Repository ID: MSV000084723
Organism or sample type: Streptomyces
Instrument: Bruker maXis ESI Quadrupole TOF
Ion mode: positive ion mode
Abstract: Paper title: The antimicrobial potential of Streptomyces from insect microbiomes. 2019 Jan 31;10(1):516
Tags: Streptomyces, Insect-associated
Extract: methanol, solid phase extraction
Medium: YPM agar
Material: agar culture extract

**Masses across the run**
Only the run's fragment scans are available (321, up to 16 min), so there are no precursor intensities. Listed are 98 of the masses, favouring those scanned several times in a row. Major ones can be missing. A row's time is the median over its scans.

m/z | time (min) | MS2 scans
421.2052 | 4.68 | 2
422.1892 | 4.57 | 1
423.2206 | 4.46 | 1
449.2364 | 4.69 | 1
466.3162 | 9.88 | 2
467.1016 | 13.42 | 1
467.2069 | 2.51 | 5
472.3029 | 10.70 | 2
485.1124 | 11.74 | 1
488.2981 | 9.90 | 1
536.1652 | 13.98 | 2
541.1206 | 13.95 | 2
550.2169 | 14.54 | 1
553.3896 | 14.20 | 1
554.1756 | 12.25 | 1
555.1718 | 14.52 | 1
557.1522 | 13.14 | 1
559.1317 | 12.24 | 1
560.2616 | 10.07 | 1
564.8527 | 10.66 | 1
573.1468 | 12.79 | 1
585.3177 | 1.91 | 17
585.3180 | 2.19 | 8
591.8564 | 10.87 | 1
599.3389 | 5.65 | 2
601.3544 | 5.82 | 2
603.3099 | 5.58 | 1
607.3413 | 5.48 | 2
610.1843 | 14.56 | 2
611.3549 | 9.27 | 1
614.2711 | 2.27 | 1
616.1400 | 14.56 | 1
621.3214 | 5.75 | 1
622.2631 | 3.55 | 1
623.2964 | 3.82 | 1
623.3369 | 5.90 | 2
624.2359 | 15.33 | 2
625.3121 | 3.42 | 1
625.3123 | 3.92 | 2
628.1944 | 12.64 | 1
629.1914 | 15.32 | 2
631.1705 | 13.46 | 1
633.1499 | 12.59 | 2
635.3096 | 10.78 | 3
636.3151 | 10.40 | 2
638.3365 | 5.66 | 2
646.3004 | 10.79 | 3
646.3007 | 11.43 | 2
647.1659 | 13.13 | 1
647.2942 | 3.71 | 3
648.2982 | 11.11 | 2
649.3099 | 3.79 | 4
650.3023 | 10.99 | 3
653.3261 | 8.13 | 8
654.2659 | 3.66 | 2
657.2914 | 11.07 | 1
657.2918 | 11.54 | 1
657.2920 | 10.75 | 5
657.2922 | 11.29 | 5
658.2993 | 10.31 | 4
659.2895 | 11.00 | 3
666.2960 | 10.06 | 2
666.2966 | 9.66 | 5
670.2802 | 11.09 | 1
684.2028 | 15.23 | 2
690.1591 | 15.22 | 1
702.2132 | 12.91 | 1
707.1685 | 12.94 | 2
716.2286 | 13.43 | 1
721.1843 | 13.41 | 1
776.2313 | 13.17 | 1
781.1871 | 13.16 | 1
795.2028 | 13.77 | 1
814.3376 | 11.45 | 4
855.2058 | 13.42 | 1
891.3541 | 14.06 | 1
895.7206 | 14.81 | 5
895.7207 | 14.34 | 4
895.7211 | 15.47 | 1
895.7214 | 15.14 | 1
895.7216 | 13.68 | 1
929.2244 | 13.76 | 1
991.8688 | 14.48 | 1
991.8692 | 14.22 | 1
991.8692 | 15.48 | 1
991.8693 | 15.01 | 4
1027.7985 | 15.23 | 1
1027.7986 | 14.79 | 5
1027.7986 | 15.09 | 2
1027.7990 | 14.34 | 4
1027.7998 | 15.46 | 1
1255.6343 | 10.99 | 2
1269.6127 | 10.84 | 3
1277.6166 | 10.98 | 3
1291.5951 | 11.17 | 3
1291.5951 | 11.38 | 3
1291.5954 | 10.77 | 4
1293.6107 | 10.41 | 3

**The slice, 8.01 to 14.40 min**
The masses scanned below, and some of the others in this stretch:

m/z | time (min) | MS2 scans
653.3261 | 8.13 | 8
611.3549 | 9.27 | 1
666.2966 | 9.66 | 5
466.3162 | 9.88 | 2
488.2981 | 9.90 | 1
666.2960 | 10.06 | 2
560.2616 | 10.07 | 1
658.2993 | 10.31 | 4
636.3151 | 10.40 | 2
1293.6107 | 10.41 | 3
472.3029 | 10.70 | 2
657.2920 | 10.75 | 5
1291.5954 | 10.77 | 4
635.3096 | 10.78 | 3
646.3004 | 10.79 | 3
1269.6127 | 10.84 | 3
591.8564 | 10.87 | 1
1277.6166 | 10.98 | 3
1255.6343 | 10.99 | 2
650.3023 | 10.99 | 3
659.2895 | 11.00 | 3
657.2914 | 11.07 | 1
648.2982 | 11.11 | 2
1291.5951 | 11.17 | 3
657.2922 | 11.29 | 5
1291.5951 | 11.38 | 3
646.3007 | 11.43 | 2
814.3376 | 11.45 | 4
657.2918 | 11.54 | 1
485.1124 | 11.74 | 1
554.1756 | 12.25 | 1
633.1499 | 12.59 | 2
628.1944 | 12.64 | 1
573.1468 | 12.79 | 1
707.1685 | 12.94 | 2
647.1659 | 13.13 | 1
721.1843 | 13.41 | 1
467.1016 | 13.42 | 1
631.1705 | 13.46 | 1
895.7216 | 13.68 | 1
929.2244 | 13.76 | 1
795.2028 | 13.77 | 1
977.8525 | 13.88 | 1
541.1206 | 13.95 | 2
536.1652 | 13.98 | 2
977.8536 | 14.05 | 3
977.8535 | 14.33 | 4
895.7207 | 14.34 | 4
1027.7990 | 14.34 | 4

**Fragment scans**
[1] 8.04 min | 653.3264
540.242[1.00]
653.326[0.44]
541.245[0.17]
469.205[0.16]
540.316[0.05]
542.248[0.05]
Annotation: Ion C31H46N6NaO8+, likely [M+Na]+ of C31H46N6O8; structure open. This ion alone may not settle the call.

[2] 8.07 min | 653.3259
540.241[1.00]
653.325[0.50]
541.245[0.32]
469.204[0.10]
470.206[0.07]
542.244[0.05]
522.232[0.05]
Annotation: Ion C31H46N6NaO8+, likely [M+Na]+ of C31H46N6O8; structure open. This ion alone may not settle the call.

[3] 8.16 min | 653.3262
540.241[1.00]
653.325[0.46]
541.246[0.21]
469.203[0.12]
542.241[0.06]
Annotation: Ion C31H46N6NaO8+, likely [M+Na]+ of C31H46N6O8; structure open. This ion alone may not settle the call.

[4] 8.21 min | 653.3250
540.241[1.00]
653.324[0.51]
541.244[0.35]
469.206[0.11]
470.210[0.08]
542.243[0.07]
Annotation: Ion C31H46N6NaO8+, likely [M+Na]+ of C31H46N6O8; structure open. This ion alone may not settle the call.

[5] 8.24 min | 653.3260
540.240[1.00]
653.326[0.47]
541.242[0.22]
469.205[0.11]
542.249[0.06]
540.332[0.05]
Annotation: Ion C31H46N6NaO8+, likely [M+Na]+ of C31H46N6O8; structure open. This ion alone may not settle the call.

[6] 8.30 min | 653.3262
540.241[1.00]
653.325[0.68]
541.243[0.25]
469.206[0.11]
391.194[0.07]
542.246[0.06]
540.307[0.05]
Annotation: Ion C31H46N6NaO8+, likely [M+Na]+ of C31H46N6O8; structure open. This ion alone may not settle the call.

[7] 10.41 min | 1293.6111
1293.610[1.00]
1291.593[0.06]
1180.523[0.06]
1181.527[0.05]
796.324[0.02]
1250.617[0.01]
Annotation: Ion formula probably C62H86N12NaO17+.
Peak assignments:
  1250.617: C61H85N11NaO16+ (HNCO lost)
  1293.610: C62H86N12NaO17+ (precursor)

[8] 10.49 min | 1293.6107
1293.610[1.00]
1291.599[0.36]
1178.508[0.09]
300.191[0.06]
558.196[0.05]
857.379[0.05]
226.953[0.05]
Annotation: Ion formula probably C62H86N12NaO17+. A better scan would help confirm this.

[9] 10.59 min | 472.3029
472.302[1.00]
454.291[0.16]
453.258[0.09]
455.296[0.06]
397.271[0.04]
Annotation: Likely glycodeoxycholic acid, CC(CCC(=O)NCC(=O)O)C1CCC2C3CCC4CC(O)CCC4(C)C3CC(O)C12C or a close isomer (C26H43NO5, [M+Na]+). Likely class: Steroids and steroid derivatives.
Peak assignments:
  397.271: C24H38NaO3+ (C2H5NO2 lost)
  454.291: C26H41NNaO4+ (H2O lost)
  472.302: C26H43NNaO5+ (precursor)
Chance of each structure for C26H43NO5 [M+Na]+:
  glycodeoxycholic acid, CC(CCC(=O)NCC(=O)O)C1CCC2C3CCC4CC(O)CCC4(C)C3CC(O)C12C: 0.15
  Glycohyodeoxycholic acid, CC(CCC(=O)NCC(=O)O)C1CCC2C3CC(O)C4CC(O)CCC4(C)C3CCC12C: 0.10
  CC(CCC(=O)NCC(=O)O)C1CCC2C3C(O)CC4CCCCC4(C)C3CC(O)C12C (in silico): 0.06
  Glycoursodeoxycholic acid, CC(CCC(=O)NCC(=O)O)C1CCC2C3C(O)CC4CC(O)CCC4(C)C3CCC12C: 0.03
  other: 0.66

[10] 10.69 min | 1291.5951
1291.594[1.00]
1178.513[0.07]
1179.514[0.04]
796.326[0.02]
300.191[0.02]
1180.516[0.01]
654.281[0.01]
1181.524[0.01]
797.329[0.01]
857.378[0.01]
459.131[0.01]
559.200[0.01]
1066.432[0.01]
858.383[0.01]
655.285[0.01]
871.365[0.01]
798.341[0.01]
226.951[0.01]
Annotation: Ion formula probably C62H84N12NaO17+.
Chance of each structure for C62H84N12O17 [M+Na]+:
  Actinomycin X2, Cc1c2oc3c(C)ccc(C(=O)NC4C(=O)NC(C(C)C)C(=O)N5CCCC5C(=O)N(C)CC(=O)N(C)C(C(C)C)C(=O)OC4C)c3nc-2c(C(=O)NC2C(=O)NC(C(C)C)C(=O)N3CC(=O)CC3C(=O)N(C)CC(=O)N(C)C(C(C)C)C(=O)OC2C)c(N)c1=O: 0.12
  RSP 01, Cc1c2oc3c(C)ccc(C(=O)NC4C(=O)NC(C(C)C)C(=O)N5CCCC5C(=O)N(C)CC(=O)N(C)C(C(C)C)C(=O)OC4C)c3nc-2c(C(=O)NC2C(=O)NC(C(C)C)C(=O)N3C(=O)CCC3C(=O)N(C)CC(=O)N(C)C(C(C)C)C(=O)OC2C)c(N)c1=O: 0.11
  Cc1c2oc3c(C)ccc(C(=O)NC4C(=O)NC(C(C)C)C(=O)N5CCCC5C(=O)N(C)CC(=O)N(C)C(C(C)C)C(=O)OC4C(C)C)c3nc-2c(C(=O)NC2C(=O)NC(C(C)C)C(=O)N3CC(=O)CC3C(=O)N(C)CC(=O)N(C)C(C)C(=O)OC2C)c(N)c1=O (in silico): 0.07
  Actinomycin Z4, Cc1c2oc3c(C)ccc(C(=O)NC4C(=O)NC(C(C)C)C(=O)N5C(C)CCC5C(=O)N(C)CC(=O)N(C)C(C(C)C)C(=O)OC4C)c3nc-2c(C(=O)NC2C(=O)NC(C(C)C)C(=O)N3C(C)C(=O)CC3C(=O)N(C)CC(=O)N(C)C(C)C(=O)OC2C)c(N)c1=O: 0.07
  other: 0.63

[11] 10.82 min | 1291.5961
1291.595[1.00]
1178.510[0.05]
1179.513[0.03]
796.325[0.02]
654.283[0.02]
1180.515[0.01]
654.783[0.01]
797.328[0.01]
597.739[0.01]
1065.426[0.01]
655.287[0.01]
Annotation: Ion formula probably C62H84N12NaO17+.
Chance of each structure for C62H84N12O17 [M+Na]+:
  Actinomycin X2, Cc1c2oc3c(C)ccc(C(=O)NC4C(=O)NC(C(C)C)C(=O)N5CCCC5C(=O)N(C)CC(=O)N(C)C(C(C)C)C(=O)OC4C)c3nc-2c(C(=O)NC2C(=O)NC(C(C)C)C(=O)N3CC(=O)CC3C(=O)N(C)CC(=O)N(C)C(C(C)C)C(=O)OC2C)c(N)c1=O: 0.12
  RSP 01, Cc1c2oc3c(C)ccc(C(=O)NC4C(=O)NC(C(C)C)C(=O)N5CCCC5C(=O)N(C)CC(=O)N(C)C(C(C)C)C(=O)OC4C)c3nc-2c(C(=O)NC2C(=O)NC(C(C)C)C(=O)N3C(=O)CCC3C(=O)N(C)CC(=O)N(C)C(C(C)C)C(=O)OC2C)c(N)c1=O: 0.11
  Cc1c2oc3c(C)ccc(C(=O)NC4C(=O)NC(C(C)C)C(=O)N5CCCC5C(=O)N(C)CC(=O)N(C)C(C(C)C)C(=O)OC4C(C)C)c3nc-2c(C(=O)NC2C(=O)NC(C(C)C)C(=O)N3CC(=O)CC3C(=O)N(C)CC(=O)N(C)C(C)C(=O)OC2C)c(N)c1=O (in silico): 0.07
  Actinomycin Z4, Cc1c2oc3c(C)ccc(C(=O)NC4C(=O)NC(C(C)C)C(=O)N5C(C)CCC5C(=O)N(C)CC(=O)N(C)C(C(C)C)C(=O)OC4C)c3nc-2c(C(=O)NC2C(=O)NC(C(C)C)C(=O)N3C(C)C(=O)CC3C(=O)N(C)CC(=O)N(C)C(C)C(=O)OC2C)c(N)c1=O: 0.07
  other: 0.63

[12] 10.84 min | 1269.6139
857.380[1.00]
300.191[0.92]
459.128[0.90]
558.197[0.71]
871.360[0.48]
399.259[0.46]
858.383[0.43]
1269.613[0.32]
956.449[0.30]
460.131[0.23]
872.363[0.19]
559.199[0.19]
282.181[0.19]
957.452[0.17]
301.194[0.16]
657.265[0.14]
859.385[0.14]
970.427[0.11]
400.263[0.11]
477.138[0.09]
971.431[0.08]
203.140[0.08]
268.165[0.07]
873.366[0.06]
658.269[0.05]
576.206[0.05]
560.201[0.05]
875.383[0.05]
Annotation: Tentatively actinomycin X2, Cc1c2oc3c(C)ccc(C(=O)NC4C(=O)NC(C(C)C)C(=O)N5CC(=O)CC5C(=O)N(C)CC(=O)N(C)C(C(C)C)C(=O)OC4C)c3nc-2c(C(=O)NC2C(=O)NC(C(C)C)C(=O)N3CCCC3C(=O)N(C)CC(=O)N(C)C(C(C)C)C(=O)OC2C)c(N)c1=O or a related isomer (C62H84N12O17, [M+H]+). Likely class: Peptidomimetics.
Peak assignments:
  203.140: C9H19N2O3+
  1269.613: C62H85N12O17+ (precursor)
Chance of each structure for C62H84N12O17 [M+H]+:
  Actinomycin X2, Cc1c2oc3c(C)ccc(C(=O)NC4C(=O)NC(C(C)C)C(=O)N5CCCC5C(=O)N(C)CC(=O)N(C)C(C(C)C)C(=O)OC4C)c3nc-2c(C(=O)NC2C(=O)NC(C(C)C)C(=O)N3CC(=O)CC3C(=O)N(C)CC(=O)N(C)C(C(C)C)C(=O)OC2C)c(N)c1=O: 0.23
  RSP 01, Cc1c2oc3c(C)ccc(C(=O)NC4C(=O)NC(C(C)C)C(=O)N5CCCC5C(=O)N(C)CC(=O)N(C)C(C(C)C)C(=O)OC4C)c3nc-2c(C(=O)NC2C(=O)NC(C(C)C)C(=O)N3C(=O)CCC3C(=O)N(C)CC(=O)N(C)C(C(C)C)C(=O)OC2C)c(N)c1=O: 0.04
  other: 0.73

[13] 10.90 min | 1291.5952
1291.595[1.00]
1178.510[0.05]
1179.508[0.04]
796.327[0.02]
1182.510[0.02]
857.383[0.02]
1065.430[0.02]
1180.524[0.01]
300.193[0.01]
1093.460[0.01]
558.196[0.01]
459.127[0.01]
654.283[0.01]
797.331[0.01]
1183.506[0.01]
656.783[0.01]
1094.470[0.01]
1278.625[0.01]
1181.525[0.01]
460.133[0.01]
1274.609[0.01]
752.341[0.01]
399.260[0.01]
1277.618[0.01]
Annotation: Comes out with scan 12, and the two masses fit one molecule, C62H84N12O17, as [M+H]+ there and [M+Na]+ here. Tentatively actinomycin X2, Cc1c2oc3c(C)ccc(C(=O)NC4C(=O)NC(C(C)C)C(=O)N5CC(=O)CC5C(=O)N(C)CC(=O)N(C)C(C(C)C)C(=O)OC4C)c3nc-2c(C(=O)NC2C(=O)NC(C(C)C)C(=O)N3CCCC3C(=O)N(C)CC(=O)N(C)C(C(C)C)C(=O)OC2C)c(N)c1=O or a related isomer (C62H84N12O17, [M+Na]+). This ion alone may not settle the call.

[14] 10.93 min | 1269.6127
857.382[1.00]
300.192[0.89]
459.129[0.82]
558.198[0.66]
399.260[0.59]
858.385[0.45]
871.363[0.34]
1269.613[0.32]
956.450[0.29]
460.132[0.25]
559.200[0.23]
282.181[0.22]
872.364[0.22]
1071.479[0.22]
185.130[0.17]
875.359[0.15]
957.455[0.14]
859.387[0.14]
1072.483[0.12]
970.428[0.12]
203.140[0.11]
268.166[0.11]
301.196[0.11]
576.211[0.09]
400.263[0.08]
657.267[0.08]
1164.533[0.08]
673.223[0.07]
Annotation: Tentatively actinomycin X2, Cc1c2oc3c(C)ccc(C(=O)NC4C(=O)NC(C(C)C)C(=O)N5CC(=O)CC5C(=O)N(C)CC(=O)N(C)C(C(C)C)C(=O)OC4C)c3nc-2c(C(=O)NC2C(=O)NC(C(C)C)C(=O)N3CCCC3C(=O)N(C)CC(=O)N(C)C(C(C)C)C(=O)OC2C)c(N)c1=O or a related isomer (C62H84N12O17, [M+H]+). Likely class: Peptidomimetics.
Peak assignments:
  185.130: C9H17N2O2+
  203.140: C9H19N2O3+
  1269.613: C62H85N12O17+ (precursor)
Chance of each structure for C62H84N12O17 [M+H]+:
  Actinomycin X2, Cc1c2oc3c(C)ccc(C(=O)NC4C(=O)NC(C(C)C)C(=O)N5CCCC5C(=O)N(C)CC(=O)N(C)C(C(C)C)C(=O)OC4C)c3nc-2c(C(=O)NC2C(=O)NC(C(C)C)C(=O)N3CC(=O)CC3C(=O)N(C)CC(=O)N(C)C(C(C)C)C(=O)OC2C)c(N)c1=O: 0.23
  RSP 01, Cc1c2oc3c(C)ccc(C(=O)NC4C(=O)NC(C(C)C)C(=O)N5CCCC5C(=O)N(C)CC(=O)N(C)C(C(C)C)C(=O)OC4C)c3nc-2c(C(=O)NC2C(=O)NC(C(C)C)C(=O)N3C(=O)CCC3C(=O)N(C)CC(=O)N(C)C(C(C)C)C(=O)OC2C)c(N)c1=O: 0.04
  other: 0.73

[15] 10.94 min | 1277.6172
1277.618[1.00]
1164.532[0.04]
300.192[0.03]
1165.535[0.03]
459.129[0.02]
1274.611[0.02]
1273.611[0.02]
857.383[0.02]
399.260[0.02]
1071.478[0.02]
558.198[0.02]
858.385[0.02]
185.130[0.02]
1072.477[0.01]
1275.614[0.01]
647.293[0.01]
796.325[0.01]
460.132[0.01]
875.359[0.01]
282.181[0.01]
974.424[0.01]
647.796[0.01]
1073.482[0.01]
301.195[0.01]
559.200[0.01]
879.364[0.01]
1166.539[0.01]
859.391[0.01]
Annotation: Likely Actinomycin D-CD, CCC(C)C1NC(=O)C(NC(=O)c2cccc3oc4c(C)c(=O)c(N)c(C(=O)NC5C(=O)NC(C(C)C)C(=O)N6CCCC6C(=O)N(C)CC(=O)N(C)C(C(C)C)C(=O)OC5C)c-4nc23)C(C)OC(=O)C(C(C)C)N(C)C(=O)CN(C)C(=O)C2CCCN2C1=O or a close isomer (C62H86N12O16, [M+Na]+).

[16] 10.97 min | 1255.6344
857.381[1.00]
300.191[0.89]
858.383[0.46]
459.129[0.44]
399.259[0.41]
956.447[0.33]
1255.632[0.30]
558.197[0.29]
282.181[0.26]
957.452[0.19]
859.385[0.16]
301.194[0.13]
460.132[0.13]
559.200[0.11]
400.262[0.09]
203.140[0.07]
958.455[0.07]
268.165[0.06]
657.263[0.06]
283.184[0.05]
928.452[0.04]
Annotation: Elutes with scan 15, and together they fit one molecule, C62H86N12O16, as [M+Na]+ there and [M+H]+ here. From this scan alone: Tentatively Actinomycin D, Cc1c2oc3c(C)ccc(C(=O)NC4C(=O)NC(C(C)C)C(=O)N5CCCC5C(=O)N(C)CC(=O)N(C)C(C(C)C)C(=O)OC4C)c3nc-2c(C(=O)NC2C(=O)NC(C(C)C)C(=O)N3CCCC3C(=O)N(C)CC(=O)N(C)C(C(C)C)C(=O)OC2C)c(N)c1=O or a related isomer (C62H86N12O16, [M+H]+). Likely class: Peptidomimetics.
Peak assignments:
  203.140: C9H19N2O3+
  1255.632: C62H87N12O16+ (precursor)

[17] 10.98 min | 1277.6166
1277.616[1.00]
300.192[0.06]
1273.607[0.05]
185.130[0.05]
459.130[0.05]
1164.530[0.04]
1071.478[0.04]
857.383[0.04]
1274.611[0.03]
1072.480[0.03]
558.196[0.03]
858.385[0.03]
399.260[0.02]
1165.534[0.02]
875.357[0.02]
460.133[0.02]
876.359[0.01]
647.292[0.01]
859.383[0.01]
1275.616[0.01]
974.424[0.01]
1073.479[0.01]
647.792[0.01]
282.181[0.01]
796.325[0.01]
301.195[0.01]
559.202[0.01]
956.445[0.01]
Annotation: Likely Actinomycin D-CD, CCC(C)C1NC(=O)C(NC(=O)c2cccc3oc4c(C)c(=O)c(N)c(C(=O)NC5C(=O)NC(C(C)C)C(=O)N6CCCC6C(=O)N(C)CC(=O)N(C)C(C(C)C)C(=O)OC5C)c-4nc23)C(C)OC(=O)C(C(C)C)N(C)C(=O)CN(C)C(=O)C2CCCN2C1=O or a close isomer (C62H86N12O16, [M+Na]+).

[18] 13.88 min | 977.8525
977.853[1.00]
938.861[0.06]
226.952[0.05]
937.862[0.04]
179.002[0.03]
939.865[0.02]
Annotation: Reads as siloxane background ion. A better scan would help confirm this.

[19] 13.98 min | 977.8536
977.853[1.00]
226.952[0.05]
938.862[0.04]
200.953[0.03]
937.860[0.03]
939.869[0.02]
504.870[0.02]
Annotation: Reads as siloxane background ion. A better scan would help confirm this.

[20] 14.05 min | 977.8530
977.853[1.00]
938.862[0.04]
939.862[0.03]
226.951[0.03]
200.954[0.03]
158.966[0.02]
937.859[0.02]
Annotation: Reads as siloxane background ion. A better scan would help confirm this.

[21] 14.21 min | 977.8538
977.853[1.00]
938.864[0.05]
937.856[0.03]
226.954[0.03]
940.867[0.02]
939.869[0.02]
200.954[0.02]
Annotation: Reads as siloxane background ion. A better scan would help confirm this.

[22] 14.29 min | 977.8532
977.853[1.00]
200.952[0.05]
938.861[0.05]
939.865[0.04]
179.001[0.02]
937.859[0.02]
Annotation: Reads as siloxane background ion. A better scan would help confirm this.

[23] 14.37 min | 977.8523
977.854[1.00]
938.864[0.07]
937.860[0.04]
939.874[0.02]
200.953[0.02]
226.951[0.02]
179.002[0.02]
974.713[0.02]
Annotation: Reads as siloxane background ion. A better scan would help confirm this.

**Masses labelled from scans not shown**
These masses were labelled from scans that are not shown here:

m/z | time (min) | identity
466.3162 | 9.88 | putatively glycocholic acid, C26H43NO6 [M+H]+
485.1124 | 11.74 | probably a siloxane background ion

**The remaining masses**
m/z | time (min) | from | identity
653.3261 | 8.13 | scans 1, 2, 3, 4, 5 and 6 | probably C31H46N6O8 [M+Na]+
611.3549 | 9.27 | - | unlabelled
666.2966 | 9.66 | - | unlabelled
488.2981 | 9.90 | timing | probably [M+Na]+ of the molecule that gives 466.3162 (putatively glycocholic acid)
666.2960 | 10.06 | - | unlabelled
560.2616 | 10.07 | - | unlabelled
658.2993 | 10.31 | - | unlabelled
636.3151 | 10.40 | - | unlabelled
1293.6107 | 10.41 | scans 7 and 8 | tentatively C62H86N12NaO17+
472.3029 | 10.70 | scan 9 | likely glycodeoxycholic acid or an isomer, C26H43NO5 [M+Na]+
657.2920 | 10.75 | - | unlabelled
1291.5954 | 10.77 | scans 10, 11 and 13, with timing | probably [M+Na]+ of the molecule that gives 1269.6127 (tentatively actinomycin X2 or an isomer)
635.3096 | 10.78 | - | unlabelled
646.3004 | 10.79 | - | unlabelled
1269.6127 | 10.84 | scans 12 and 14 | tentatively actinomycin X2 or an isomer, C62H84N12O17 [M+H]+
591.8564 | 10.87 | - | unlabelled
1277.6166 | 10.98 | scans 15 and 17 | likely Actinomycin D-CD or an isomer, C62H86N12O16 [M+Na]+
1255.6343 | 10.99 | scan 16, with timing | tentatively Actinomycin D or an isomer, C62H86N12O16 [M+H]+, though it may just be [M+H]+ of the molecule that gives 1277.6166 (likely Actinomycin D-CD or an isomer)
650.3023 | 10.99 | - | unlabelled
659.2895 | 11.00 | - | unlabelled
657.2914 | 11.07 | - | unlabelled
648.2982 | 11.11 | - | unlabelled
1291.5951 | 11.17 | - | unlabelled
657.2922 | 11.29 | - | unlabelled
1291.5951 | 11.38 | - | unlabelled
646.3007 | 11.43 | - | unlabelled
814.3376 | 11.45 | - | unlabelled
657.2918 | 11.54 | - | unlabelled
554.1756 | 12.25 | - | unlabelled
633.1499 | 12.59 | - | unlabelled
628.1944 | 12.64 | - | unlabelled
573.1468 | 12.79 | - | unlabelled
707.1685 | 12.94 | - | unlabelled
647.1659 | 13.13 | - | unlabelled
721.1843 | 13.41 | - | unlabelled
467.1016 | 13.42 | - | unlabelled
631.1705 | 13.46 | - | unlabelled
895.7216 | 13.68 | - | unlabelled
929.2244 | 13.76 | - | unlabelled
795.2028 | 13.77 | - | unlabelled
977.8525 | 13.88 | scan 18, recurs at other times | probably a siloxane background ion (perhaps background, or a peak's tail)
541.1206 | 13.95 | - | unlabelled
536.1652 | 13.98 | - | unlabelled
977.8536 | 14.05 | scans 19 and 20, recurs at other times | probably a siloxane background ion (perhaps background, or a peak's tail)
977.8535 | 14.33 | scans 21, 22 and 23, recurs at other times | probably a siloxane background ion (perhaps background, or a peak's tail)
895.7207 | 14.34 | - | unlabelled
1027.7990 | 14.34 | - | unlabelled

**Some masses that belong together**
- At 9.88 min, 2 masses probably come from one molecule, putatively glycocholic acid (C26H43NO6): 466.3162 [M+H]+ and 488.2981 [M+Na]+.
- At 10.84 min, 2 masses probably come from one molecule, tentatively actinomycin X2 or an isomer (C62H84N12O17): 1269.6127 [M+H]+ and 1291.5954 [M+Na]+.